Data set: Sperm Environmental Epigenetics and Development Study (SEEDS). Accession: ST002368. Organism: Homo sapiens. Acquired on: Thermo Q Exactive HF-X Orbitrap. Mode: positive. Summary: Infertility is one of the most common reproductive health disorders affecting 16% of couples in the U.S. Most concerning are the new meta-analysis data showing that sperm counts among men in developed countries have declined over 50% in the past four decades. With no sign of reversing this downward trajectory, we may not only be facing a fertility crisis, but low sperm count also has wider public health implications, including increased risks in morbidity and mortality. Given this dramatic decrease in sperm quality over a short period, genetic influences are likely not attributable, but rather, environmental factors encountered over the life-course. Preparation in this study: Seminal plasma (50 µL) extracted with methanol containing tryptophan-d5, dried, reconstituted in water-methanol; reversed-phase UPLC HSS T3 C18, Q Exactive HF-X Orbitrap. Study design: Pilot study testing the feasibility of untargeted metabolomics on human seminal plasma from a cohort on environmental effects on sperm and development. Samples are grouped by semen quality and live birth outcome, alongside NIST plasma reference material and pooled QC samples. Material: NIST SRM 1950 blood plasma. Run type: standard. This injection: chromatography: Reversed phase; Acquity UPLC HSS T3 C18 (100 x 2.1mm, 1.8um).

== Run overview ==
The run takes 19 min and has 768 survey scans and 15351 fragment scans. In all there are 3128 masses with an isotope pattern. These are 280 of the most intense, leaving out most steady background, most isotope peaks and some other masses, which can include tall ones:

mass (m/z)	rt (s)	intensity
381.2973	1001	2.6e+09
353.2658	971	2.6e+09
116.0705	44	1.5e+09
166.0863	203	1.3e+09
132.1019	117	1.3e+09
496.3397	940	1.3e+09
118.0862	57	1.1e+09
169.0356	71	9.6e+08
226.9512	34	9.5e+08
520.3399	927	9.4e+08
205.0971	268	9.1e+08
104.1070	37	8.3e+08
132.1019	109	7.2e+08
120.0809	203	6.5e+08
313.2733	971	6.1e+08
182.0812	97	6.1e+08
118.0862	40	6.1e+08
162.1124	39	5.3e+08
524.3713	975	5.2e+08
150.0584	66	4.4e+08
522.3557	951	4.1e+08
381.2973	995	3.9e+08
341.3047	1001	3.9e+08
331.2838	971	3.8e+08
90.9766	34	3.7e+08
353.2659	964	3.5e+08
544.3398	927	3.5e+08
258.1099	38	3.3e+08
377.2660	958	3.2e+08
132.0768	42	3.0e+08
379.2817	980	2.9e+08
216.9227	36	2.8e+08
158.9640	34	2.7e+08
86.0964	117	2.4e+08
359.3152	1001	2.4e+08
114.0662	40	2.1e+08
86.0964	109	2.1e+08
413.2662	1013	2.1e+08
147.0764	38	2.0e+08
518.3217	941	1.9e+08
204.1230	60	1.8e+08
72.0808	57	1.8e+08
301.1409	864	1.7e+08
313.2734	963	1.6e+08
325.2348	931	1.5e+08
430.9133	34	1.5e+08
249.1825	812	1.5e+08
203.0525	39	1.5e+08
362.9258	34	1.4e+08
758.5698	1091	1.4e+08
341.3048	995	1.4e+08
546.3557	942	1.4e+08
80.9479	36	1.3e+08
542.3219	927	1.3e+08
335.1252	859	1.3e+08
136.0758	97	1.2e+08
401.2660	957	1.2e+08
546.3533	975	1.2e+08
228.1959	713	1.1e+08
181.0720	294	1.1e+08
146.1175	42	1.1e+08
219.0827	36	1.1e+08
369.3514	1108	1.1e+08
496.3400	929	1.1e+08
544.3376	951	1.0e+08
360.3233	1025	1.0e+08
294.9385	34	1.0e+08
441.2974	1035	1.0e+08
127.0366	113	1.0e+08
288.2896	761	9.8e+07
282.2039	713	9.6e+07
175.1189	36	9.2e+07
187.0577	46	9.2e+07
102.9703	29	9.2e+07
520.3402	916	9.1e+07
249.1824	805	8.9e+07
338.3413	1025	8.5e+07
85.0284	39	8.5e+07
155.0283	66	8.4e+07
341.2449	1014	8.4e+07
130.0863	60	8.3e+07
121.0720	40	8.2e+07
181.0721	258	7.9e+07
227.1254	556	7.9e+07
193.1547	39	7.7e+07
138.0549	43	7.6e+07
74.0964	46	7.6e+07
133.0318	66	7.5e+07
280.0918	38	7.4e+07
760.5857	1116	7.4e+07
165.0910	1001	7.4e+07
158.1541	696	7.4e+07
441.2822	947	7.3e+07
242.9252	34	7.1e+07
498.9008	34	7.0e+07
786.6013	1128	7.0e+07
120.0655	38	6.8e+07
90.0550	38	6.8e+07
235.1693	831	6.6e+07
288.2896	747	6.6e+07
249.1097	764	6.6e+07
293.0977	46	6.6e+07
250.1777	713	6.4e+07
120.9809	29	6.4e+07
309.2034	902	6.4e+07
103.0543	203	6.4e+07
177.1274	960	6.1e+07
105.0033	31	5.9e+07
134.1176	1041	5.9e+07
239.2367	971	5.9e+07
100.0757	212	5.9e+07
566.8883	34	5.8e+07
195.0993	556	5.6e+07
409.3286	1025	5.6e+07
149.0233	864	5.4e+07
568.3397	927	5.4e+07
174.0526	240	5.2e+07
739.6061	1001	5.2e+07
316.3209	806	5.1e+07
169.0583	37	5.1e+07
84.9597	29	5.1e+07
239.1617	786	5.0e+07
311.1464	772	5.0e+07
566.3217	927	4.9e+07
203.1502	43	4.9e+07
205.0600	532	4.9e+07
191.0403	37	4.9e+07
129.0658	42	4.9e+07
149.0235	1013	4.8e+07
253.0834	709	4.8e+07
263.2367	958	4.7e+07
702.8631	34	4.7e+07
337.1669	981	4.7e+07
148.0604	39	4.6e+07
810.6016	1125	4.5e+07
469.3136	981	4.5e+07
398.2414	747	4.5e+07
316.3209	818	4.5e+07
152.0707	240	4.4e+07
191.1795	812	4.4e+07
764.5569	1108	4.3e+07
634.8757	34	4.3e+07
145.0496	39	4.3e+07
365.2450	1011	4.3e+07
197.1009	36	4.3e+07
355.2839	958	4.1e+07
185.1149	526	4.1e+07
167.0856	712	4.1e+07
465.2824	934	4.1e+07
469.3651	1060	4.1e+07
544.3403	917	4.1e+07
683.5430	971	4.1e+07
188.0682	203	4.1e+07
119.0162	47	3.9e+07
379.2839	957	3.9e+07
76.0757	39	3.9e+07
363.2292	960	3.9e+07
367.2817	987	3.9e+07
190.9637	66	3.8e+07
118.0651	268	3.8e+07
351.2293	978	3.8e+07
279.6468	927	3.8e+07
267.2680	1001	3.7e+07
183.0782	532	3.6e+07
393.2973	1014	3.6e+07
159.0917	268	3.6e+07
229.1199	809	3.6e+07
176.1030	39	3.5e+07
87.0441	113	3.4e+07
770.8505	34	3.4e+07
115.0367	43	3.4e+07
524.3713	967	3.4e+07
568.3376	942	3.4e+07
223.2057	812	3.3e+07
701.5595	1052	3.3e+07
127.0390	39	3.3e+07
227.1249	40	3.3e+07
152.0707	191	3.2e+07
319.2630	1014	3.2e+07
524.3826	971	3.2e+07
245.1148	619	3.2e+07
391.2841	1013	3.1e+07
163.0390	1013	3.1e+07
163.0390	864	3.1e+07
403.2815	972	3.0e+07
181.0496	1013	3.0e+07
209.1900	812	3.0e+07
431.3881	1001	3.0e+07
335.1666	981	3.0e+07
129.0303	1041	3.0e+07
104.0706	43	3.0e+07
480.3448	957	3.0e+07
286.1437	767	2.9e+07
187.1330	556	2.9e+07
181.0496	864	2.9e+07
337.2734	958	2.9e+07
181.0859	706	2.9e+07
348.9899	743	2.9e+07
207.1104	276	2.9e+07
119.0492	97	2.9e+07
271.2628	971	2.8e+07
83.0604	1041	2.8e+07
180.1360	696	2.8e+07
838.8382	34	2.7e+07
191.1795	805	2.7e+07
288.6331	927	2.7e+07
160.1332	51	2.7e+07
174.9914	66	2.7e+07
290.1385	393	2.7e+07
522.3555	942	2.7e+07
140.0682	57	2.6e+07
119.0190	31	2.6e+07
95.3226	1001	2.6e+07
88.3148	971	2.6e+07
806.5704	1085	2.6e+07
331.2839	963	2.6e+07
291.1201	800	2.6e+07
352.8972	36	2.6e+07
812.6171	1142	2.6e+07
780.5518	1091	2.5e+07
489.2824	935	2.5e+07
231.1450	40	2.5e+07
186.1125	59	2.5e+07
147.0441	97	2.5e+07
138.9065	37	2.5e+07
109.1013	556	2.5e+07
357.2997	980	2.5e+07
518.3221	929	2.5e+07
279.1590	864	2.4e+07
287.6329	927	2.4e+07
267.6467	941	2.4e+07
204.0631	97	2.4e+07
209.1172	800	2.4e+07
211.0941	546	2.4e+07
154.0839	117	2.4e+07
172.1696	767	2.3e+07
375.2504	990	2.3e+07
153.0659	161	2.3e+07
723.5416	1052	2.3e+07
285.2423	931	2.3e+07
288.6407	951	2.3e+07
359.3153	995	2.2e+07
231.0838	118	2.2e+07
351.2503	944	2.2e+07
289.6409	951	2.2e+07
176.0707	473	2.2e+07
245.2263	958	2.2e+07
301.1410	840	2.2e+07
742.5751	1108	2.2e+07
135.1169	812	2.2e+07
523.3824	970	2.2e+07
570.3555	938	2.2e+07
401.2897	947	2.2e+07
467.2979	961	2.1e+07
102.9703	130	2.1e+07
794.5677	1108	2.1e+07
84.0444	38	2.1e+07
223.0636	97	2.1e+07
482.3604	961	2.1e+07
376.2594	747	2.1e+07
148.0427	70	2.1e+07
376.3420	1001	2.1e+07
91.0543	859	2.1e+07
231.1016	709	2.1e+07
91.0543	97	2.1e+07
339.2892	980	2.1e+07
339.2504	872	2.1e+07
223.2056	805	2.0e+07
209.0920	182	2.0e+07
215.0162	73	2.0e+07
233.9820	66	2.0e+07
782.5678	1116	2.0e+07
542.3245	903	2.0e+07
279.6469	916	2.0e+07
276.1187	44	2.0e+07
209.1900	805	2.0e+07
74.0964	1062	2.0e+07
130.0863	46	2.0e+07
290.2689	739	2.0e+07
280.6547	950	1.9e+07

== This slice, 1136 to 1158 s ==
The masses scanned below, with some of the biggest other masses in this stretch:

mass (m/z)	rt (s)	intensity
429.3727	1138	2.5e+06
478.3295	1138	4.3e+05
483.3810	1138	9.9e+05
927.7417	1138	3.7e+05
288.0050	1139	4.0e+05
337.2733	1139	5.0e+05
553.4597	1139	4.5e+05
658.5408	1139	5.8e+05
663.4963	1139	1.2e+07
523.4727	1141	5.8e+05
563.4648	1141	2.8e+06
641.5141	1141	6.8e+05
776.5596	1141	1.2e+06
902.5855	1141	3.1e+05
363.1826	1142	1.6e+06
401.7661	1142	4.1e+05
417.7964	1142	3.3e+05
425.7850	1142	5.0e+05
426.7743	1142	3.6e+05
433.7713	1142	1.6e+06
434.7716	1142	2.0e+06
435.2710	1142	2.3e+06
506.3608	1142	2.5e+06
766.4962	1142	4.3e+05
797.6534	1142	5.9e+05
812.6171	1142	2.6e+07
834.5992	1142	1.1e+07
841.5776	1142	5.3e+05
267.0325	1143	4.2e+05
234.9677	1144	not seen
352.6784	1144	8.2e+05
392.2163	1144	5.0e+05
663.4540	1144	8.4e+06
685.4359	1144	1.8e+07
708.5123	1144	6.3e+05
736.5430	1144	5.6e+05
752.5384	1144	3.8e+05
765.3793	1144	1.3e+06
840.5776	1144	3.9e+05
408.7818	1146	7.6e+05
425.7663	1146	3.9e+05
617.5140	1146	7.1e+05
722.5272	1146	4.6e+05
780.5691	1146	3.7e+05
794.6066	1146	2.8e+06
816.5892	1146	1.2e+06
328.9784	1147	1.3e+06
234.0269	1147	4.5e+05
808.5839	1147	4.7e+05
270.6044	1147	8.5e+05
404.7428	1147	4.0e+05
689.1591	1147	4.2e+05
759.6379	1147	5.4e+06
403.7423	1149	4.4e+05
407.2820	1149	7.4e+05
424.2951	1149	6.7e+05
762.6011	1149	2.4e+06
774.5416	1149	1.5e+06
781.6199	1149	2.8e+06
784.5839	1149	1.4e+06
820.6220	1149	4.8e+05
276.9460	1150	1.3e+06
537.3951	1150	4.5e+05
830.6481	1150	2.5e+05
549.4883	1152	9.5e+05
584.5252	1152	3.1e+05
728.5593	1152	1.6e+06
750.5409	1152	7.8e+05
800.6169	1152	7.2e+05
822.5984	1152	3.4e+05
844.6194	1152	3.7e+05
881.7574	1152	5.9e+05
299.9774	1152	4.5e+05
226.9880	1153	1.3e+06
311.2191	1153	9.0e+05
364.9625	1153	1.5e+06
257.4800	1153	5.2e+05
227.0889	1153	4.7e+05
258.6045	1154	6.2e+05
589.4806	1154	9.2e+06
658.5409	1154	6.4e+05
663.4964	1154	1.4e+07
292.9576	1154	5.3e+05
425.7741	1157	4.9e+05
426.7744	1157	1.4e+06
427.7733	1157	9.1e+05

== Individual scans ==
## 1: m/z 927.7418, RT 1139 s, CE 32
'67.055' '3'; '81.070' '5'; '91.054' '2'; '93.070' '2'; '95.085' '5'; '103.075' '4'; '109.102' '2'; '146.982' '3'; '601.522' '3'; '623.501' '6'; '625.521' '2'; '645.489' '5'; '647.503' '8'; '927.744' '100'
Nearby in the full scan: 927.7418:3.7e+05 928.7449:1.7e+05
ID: By mass alone: 109.102 C8H13+, 95.085 C7H11+, 93.070 C7H9+, 81.070 C6H9+, 67.055 C5H7+.

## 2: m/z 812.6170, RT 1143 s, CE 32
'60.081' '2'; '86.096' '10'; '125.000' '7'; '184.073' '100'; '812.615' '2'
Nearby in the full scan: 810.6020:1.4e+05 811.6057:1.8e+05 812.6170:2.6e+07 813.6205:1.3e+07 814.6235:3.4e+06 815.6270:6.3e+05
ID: Fragments: 184.073 C5H15NO4P+, 86.096 C5H12N+. [M+H]+ of PC 38:3, C46H86NO8P.

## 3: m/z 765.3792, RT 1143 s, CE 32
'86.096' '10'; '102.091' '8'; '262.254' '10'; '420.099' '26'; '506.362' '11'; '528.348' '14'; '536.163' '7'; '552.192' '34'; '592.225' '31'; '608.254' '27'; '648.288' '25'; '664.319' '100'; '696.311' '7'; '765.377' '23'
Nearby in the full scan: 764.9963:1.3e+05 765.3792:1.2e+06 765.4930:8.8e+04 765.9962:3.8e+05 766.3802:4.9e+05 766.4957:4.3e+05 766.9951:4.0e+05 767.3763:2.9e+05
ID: By mass alone: 102.091 C5H12NO+, 86.096 C5H12N+.

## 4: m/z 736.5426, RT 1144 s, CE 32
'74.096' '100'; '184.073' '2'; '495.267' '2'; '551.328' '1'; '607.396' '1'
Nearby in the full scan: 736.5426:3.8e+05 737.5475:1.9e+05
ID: By mass alone: 74.096 C4H12N+. Candidate ion formulas, none certain: C46H75NO4P+ 0.31.

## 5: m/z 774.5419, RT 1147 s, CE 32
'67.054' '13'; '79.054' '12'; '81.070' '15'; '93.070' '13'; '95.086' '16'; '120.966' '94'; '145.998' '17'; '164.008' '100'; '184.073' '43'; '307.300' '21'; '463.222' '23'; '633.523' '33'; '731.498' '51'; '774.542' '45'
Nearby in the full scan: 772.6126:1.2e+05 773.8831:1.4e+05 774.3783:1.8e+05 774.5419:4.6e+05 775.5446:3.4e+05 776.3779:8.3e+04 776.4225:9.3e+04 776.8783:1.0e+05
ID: Precursor loses C2H8NO4P to 633.523. Fragment formulas: 731.498 C41H73NaO7P+, 164.008 C2H8NNaO4P+. Ion formula probably C43H78NNaO7P+.

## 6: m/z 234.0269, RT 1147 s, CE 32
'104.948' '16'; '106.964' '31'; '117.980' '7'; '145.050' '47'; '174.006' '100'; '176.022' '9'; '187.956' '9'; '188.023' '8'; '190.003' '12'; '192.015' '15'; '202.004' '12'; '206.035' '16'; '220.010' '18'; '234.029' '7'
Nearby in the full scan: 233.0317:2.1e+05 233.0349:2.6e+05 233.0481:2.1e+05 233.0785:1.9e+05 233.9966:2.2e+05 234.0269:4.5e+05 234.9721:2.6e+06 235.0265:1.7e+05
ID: Precursor loses C2H4O2 to 174.006. By mass alone: 145.050 C6H9O4+. The spectrum may be mixed.

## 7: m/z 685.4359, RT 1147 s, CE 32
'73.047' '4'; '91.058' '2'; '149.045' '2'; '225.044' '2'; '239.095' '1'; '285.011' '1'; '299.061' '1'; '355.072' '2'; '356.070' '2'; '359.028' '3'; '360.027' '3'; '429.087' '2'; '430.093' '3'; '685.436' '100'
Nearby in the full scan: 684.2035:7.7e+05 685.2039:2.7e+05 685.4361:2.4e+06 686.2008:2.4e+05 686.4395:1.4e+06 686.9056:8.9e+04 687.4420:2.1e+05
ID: Composition C42H63NaO4P+; not identified further. Another ion of the same compound would help confirm this.

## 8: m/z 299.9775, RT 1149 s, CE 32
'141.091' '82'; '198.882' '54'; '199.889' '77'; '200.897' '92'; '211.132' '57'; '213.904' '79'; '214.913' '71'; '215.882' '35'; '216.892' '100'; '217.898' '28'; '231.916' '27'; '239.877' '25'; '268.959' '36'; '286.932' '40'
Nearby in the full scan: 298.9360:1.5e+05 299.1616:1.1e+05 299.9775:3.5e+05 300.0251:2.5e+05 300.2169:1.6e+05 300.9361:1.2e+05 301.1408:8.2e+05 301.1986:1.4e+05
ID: Likely inorganic or metal-containing ion. The spectrum may be mixed.

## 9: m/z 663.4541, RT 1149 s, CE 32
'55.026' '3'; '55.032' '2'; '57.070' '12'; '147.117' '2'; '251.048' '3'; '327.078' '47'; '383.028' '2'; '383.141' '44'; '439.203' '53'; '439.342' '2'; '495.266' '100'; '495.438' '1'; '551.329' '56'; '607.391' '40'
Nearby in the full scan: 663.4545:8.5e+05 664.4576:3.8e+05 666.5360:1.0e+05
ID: Precursor loses C4H8 to 607.391. Fragments: 551.329 C34H48O4P+, 495.266 C30H40O4P+, 439.203 C26H32O4P+. [M+H]+ of C42H63O4P; probably Tris(2,4-di-tert-butylphenyl)phosphate, CC(C)(C)c1ccc(OP(=O)(Oc2ccc(C(C)(C)C)cc2C(C)(C)C)Oc2ccc(C(C)(C)C)cc2C(C)(C)C)c(C(C)(C)C)c1 or a near isomer.
Chance of each structure for C42H63O4P [M+H]+:
  Tris(2,4-di-tert-butylphenyl)phosphate, CC(C)(C)c1ccc(OP(=O)(Oc2ccc(C(C)(C)C)cc2C(C)(C)C)Oc2ccc(C(C)(C)C)cc2C(C)(C)C)c(C(C)(C)C)c1: 0.46
  tris(3,5-ditert-butylphenyl) phosphate, CC(C)(C)c1cc(OP(=O)(Oc2cc(C(C)(C)C)cc(C(C)(C)C)c2)Oc2cc(C(C)(C)C)cc(C(C)(C)C)c2)cc(C(C)(C)C)c1: 0.05
  tris[2-(2,4,4-trimethylpentan-2-yl)phenyl] phosphate, CC(C)(C)CC(C)(C)c1ccccc1OP(=O)(Oc1ccccc1C(C)(C)CC(C)(C)C)Oc1ccccc1C(C)(C)CC(C)(C)C: 0.05
  something else: 0.44

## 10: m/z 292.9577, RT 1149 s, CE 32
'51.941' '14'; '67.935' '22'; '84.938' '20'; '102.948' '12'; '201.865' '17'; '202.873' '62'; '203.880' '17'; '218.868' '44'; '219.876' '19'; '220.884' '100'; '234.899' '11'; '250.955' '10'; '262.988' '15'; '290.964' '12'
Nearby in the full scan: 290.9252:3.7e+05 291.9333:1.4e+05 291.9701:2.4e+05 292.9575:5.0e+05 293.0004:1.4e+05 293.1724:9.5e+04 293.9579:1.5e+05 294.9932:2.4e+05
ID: Likely inorganic or metal-containing ion.

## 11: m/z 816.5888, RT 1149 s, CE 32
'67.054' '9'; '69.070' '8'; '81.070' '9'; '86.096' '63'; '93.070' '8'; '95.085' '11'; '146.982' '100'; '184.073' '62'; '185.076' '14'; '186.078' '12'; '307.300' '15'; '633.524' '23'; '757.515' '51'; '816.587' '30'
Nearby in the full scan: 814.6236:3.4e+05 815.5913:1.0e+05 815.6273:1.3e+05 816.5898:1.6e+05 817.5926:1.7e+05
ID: Precursor loses C3H9N to 757.515. Assigned ions: 757.515 C43H75NaO7P+, 146.982 C2H5NaO4P+, 86.096 C5H12N+. Ion formula probably C46H84NNaO7P+.

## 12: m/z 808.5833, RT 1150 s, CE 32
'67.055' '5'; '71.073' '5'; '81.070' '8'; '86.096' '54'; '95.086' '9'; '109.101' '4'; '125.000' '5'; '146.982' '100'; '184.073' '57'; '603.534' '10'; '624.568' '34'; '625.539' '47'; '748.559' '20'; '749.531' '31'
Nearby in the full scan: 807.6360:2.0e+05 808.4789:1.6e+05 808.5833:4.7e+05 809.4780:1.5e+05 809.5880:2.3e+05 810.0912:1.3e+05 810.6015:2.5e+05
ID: Ion formula probably C44H84NNaO8P+. This scan alone may not settle the call.

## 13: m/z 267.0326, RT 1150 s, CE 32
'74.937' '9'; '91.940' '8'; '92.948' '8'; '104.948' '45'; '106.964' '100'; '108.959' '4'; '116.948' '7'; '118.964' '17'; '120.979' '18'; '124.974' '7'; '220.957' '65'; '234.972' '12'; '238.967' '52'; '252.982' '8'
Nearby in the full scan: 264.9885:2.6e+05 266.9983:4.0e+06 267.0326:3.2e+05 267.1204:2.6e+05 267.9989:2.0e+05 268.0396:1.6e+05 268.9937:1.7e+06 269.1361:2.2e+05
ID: Likely inorganic or metal-containing ion. The spectrum may be mixed.

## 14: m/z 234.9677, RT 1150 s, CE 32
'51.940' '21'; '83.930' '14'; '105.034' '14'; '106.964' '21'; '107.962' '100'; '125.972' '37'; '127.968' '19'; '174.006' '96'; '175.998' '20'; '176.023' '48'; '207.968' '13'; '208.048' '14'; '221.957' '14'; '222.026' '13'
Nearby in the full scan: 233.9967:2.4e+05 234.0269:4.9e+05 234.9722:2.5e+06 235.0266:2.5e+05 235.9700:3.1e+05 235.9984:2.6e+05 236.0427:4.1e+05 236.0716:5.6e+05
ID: Likely inorganic or metal-containing ion.

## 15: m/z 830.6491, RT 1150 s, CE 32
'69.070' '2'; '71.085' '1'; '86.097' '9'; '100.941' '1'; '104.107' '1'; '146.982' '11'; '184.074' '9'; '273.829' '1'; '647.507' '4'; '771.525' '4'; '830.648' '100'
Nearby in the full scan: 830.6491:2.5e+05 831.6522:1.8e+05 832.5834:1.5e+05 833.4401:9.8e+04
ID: By mass alone: 104.107 C5H14NO+, 86.097 C5H12N+, 71.085 C5H11+, 69.070 C5H9+.

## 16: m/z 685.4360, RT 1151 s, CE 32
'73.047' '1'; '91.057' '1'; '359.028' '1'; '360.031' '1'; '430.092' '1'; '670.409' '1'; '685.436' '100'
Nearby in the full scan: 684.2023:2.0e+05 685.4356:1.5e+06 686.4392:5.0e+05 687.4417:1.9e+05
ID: Comes out with scan 9, and together they fit one molecule, C42H63O4P, as [M+H]+ there and [M+Na]+ here. That would make the ion C42H63NaO4P+.

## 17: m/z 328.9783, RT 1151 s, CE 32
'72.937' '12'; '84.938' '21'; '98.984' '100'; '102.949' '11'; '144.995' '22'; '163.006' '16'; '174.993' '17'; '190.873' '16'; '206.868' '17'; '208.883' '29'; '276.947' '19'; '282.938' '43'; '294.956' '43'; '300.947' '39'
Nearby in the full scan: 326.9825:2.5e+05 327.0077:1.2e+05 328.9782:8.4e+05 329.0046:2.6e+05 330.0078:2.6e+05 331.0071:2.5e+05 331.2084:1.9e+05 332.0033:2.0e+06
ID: Likely inorganic or metal-containing ion.

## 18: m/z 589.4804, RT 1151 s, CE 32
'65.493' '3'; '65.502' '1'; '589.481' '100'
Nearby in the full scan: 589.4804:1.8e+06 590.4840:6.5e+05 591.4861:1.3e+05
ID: Composition C35H66NaO5+; not identified further. Another ion of the same compound would help confirm this.

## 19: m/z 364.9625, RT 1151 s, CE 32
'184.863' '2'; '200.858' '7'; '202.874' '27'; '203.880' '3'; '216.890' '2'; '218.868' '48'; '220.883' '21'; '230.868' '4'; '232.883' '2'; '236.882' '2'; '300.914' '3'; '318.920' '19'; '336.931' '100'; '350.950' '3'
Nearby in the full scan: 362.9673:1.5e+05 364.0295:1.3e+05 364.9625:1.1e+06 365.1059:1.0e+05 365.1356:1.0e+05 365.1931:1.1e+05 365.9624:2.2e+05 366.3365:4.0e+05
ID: Likely inorganic or metal-containing ion.

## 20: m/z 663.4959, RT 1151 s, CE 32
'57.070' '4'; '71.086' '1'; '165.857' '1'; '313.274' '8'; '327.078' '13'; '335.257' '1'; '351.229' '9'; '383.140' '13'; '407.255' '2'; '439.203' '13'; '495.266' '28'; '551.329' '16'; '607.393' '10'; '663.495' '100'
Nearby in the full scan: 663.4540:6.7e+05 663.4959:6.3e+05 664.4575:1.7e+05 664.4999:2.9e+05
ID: Ion formula probably C41H68NaO5+. This scan alone may not settle the call. The spectrum may be mixed.

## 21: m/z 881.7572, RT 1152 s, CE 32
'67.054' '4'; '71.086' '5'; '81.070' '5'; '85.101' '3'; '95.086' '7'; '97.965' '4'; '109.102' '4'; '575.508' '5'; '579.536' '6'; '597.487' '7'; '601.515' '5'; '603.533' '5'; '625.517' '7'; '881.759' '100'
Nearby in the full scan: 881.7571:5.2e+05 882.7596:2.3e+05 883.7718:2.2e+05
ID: By mass alone: 109.102 C8H13+, 95.086 C7H11+, 81.070 C6H9+, 71.086 C5H11+, 67.054 C5H7+.

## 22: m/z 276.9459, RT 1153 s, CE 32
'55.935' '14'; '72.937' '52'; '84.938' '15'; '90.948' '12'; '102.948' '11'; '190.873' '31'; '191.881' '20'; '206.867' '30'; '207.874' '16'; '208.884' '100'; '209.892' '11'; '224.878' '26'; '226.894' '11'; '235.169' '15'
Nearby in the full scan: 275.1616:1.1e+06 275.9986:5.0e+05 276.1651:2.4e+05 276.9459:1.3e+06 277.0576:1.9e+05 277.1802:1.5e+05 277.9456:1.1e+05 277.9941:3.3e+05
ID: Likely inorganic or metal-containing ion.

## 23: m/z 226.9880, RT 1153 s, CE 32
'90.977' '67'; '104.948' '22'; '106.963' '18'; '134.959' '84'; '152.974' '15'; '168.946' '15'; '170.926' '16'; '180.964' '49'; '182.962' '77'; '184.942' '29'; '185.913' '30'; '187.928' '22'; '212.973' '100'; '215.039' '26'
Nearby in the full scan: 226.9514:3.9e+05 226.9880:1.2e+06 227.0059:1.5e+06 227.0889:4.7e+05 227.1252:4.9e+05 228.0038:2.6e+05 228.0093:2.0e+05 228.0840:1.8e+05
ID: Likely inorganic or metal-containing ion. The spectrum may be mixed.

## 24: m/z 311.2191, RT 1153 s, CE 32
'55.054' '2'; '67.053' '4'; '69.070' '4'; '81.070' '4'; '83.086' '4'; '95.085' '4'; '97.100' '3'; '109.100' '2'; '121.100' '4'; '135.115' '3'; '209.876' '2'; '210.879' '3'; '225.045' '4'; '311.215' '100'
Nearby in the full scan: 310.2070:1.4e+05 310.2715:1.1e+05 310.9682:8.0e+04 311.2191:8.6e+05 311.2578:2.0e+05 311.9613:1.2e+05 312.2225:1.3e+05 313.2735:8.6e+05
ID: Likely magnesium adduct ion: MgC18H32ONa+. This scan alone may not settle the call.

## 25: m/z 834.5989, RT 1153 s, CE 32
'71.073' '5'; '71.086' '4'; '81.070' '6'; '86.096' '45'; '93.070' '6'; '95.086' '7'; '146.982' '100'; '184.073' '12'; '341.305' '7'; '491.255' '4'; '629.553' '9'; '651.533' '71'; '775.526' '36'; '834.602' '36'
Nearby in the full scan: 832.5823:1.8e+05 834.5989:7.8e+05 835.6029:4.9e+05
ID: Elutes with scan 2, and the two masses fit one molecule, C46H86NO8P, as [M+H]+ there and [M+Na]+ here. The ion is then C46H86NNaO8P+.

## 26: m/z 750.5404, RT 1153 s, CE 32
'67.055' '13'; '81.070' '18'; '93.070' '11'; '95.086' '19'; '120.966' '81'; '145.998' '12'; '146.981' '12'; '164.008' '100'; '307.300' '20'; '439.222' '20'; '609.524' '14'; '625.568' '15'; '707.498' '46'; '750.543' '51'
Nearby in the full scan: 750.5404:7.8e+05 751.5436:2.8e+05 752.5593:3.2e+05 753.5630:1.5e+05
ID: Peaks explained: 707.498 C39H73NaO7P+, 164.008 C2H8NNaO4P+. Ion formula probably C41H78NNaO7P+.

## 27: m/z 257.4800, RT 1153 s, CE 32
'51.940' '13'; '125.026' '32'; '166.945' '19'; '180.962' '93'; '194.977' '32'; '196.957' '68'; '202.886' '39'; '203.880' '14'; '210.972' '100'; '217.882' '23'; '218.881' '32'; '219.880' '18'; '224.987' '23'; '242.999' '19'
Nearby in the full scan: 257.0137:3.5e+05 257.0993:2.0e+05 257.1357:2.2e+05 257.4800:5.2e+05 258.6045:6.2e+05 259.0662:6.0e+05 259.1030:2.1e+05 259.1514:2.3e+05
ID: Likely inorganic or metal-containing ion. The spectrum may be mixed.

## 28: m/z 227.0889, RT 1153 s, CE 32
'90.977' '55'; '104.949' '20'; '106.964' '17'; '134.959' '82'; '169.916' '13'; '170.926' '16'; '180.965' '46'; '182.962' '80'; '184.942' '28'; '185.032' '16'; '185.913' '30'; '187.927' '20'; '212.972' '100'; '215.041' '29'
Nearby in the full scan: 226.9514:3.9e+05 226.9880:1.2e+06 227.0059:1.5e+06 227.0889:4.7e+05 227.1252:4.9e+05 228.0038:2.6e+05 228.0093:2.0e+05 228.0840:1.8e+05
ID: Likely inorganic or metal-containing ion. The spectrum may be mixed.

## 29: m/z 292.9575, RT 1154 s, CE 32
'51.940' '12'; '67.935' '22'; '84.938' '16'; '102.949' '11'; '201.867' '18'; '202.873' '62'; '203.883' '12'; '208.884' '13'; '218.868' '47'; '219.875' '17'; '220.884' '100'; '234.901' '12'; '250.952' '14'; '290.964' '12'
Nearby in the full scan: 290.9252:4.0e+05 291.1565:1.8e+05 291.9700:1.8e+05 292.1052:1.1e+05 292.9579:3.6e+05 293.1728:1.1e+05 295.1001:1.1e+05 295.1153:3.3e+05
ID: Likely inorganic or metal-containing ion.

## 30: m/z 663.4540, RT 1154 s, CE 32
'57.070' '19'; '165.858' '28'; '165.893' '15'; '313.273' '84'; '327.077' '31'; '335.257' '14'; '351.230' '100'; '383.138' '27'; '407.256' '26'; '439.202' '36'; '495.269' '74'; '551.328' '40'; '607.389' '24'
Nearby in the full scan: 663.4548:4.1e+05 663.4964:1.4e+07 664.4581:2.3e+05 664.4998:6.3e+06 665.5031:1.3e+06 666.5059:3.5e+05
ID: Assigned product ions: 551.328 C34H48O4P+, 439.202 C26H32O4P+, 327.077 C18H16O4P+. Ion formula probably C42H64O4P+. The spectrum may be mixed.

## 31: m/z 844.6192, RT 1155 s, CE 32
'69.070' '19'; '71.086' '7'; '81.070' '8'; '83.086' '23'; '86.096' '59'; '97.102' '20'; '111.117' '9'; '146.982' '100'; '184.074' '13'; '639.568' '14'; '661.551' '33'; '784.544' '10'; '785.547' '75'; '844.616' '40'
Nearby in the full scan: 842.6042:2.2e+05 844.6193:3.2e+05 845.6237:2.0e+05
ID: Precursor loses C3H9N to 785.547. Fragment formulas: 785.547 C45H79NaO7P+, 146.982 C2H5NaO4P+, 86.096 C5H12N+, 83.086 C6H11+. C48H88NNaO7P+; most likely C48H88NO7P as [M+Na]+. No structure assigned.

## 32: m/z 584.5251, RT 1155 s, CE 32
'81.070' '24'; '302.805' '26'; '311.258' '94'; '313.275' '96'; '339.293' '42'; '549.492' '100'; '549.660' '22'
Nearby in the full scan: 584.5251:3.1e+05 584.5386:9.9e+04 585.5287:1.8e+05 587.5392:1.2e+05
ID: Composition C35H70NO5+; not identified further. This scan alone may not settle the call.

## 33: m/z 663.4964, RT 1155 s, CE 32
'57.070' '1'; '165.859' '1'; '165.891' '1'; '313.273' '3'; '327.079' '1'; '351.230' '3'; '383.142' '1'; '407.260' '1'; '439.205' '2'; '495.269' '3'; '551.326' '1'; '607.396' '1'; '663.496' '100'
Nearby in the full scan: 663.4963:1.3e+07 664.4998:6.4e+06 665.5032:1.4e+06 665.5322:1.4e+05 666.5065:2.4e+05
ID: Composition C41H68NaO5+; not identified further.

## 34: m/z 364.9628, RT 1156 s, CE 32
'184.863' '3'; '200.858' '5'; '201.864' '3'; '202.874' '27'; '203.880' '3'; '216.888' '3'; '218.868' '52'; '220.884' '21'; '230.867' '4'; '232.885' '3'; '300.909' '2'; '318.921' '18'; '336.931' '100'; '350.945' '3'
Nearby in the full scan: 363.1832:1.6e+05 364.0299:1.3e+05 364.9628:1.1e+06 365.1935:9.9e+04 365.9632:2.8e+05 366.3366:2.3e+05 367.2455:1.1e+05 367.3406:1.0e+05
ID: Likely inorganic or metal-containing ion.

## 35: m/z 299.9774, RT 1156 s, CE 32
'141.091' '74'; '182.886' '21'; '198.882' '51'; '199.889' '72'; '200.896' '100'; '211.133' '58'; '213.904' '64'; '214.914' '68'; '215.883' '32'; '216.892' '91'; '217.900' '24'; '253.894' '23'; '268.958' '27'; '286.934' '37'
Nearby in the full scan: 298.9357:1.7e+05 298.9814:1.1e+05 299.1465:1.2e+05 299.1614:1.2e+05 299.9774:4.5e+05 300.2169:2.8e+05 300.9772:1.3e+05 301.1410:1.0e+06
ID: Likely inorganic or metal-containing ion.

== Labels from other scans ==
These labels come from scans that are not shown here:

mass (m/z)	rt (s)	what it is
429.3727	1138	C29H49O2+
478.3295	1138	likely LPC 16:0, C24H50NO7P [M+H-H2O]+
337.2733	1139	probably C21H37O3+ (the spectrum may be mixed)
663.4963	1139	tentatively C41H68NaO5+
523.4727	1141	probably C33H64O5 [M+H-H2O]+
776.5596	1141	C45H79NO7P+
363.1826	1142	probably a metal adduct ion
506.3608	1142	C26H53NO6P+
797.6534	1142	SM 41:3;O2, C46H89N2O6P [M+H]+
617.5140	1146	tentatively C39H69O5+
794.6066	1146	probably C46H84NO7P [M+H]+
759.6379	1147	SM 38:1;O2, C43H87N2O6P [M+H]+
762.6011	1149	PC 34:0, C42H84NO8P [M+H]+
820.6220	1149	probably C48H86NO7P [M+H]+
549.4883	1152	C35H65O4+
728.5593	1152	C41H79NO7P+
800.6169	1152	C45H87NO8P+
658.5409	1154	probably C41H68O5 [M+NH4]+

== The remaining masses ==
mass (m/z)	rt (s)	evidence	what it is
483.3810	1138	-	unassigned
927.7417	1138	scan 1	unassigned
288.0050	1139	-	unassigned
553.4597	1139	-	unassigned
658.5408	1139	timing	probably [M+NH4]+ of the molecule that gives 663.4963 (tentatively C41H68O5)
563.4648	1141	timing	probably [M+Na]+ of the molecule that gives 523.4727 (C33H64O5)
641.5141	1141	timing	probably [M+H]+ of the molecule that gives 663.4963 (tentatively C41H68O5)
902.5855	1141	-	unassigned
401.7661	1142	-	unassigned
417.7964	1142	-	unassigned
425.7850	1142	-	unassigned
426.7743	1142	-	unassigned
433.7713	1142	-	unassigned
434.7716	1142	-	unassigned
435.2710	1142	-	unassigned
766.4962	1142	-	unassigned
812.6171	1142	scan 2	PC 38:3, C46H86NO8P [M+H]+
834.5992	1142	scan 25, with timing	probably [M+Na]+ of the molecule that gives 812.6171 (PC 38:3)
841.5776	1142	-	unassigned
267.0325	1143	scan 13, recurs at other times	probably an inorganic or metal-containing ion (perhaps background, or a peak's tail)
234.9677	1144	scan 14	probably an inorganic or metal-containing ion (not in the survey scan, so doubtful)
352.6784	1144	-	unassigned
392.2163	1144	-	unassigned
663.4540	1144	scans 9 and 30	likely Tris(2,4-di-tert-butylphenyl)phosphate or an isomer, C42H63O4P [M+H]+, usually a lab contaminant
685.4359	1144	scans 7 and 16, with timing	probably [M+Na]+ of the molecule that gives 663.4540 (likely Tris(2,4-di-tert-butylphenyl)phosphate or an isomer), usually a lab contaminant
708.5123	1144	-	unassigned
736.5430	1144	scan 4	unassigned
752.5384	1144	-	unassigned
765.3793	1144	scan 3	unassigned
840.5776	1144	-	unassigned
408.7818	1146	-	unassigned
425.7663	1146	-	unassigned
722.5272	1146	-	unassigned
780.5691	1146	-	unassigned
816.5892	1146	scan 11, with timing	probably [M+Na]+ of the molecule that gives 794.6066 (C46H84NO7P)
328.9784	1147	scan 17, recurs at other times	probably an inorganic or metal-containing ion (perhaps background, or a peak's tail)
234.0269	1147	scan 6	unassigned
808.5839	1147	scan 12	tentatively C44H84NNaO8P+
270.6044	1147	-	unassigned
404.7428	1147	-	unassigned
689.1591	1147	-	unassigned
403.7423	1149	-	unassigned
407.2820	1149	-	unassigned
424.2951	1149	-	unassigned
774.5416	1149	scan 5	tentatively C43H78NNaO7P+
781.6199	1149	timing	probably [M+Na]+ of the molecule that gives 759.6379 (SM 38:1;O2)
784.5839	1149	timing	probably [M+Na]+ of the molecule that gives 762.6011 (PC 34:0)
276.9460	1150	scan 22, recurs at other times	probably an inorganic or metal-containing ion (perhaps background, or a peak's tail)
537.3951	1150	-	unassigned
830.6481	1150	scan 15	unassigned
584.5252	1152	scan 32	probably C35H70NO5+
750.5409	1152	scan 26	tentatively C41H78NNaO7P+
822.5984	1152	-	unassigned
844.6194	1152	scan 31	probably C48H88NO7P [M+Na]+
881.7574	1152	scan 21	unassigned
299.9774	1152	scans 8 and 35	probably an inorganic or metal-containing ion
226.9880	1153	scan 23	probably an inorganic or metal-containing ion
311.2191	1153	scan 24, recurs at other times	probably a magnesium adduct ion (perhaps background, or a peak's tail)
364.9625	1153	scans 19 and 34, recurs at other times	probably an inorganic or metal-containing ion (perhaps background, or a peak's tail)
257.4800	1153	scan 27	probably an inorganic or metal-containing ion
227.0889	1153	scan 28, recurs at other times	probably an inorganic or metal-containing ion (perhaps background, or a peak's tail)
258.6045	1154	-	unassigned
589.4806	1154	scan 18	probably C35H66NaO5+
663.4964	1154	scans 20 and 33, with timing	probably [M+Na]+ of the molecule that gives 658.5409 (C41H68O5)
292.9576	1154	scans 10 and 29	probably an inorganic or metal-containing ion
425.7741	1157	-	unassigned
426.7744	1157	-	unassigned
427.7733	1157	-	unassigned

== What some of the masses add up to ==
- At 1139 s, 3 masses probably come from one molecule, C41H68O5: 663.4963 [M+Na]+, 641.5141 [M+H]+ and 658.5408 [M+NH4]+.
- At 1141 s, 2 masses probably come from one molecule, C33H64O5: 523.4727 [M+H-H2O]+ and 563.4648 [M+Na]+.
- At 1142 s, 2 masses probably come from one molecule, PC 38:3 (C46H86NO8P): 812.6171 [M+H]+ and 834.5992 [M+Na]+.
- At 1144 s, 2 masses probably come from one molecule, likely Tris(2,4-di-tert-butylphenyl)phosphate or an isomer (C42H63O4P), usually a lab contaminant: 663.4540 [M+H]+ and 685.4359 [M+Na]+.
- At 1146 s, 2 masses probably come from one molecule, C46H84NO7P: 794.6066 [M+H]+ and 816.5892 [M+Na]+.
- At 1147 s, 2 masses probably come from one molecule, SM 38:1;O2 (C43H87N2O6P): 759.6379 [M+H]+ and 781.6199 [M+Na]+.
- At 1149 s, 2 masses probably come from one molecule, PC 34:0 (C42H84NO8P): 762.6011 [M+H]+ and 784.5839 [M+Na]+.
- At 1154 s, 2 masses probably come from one molecule, C41H68O5: 658.5409 [M+NH4]+ and 663.4964 [M+Na]+.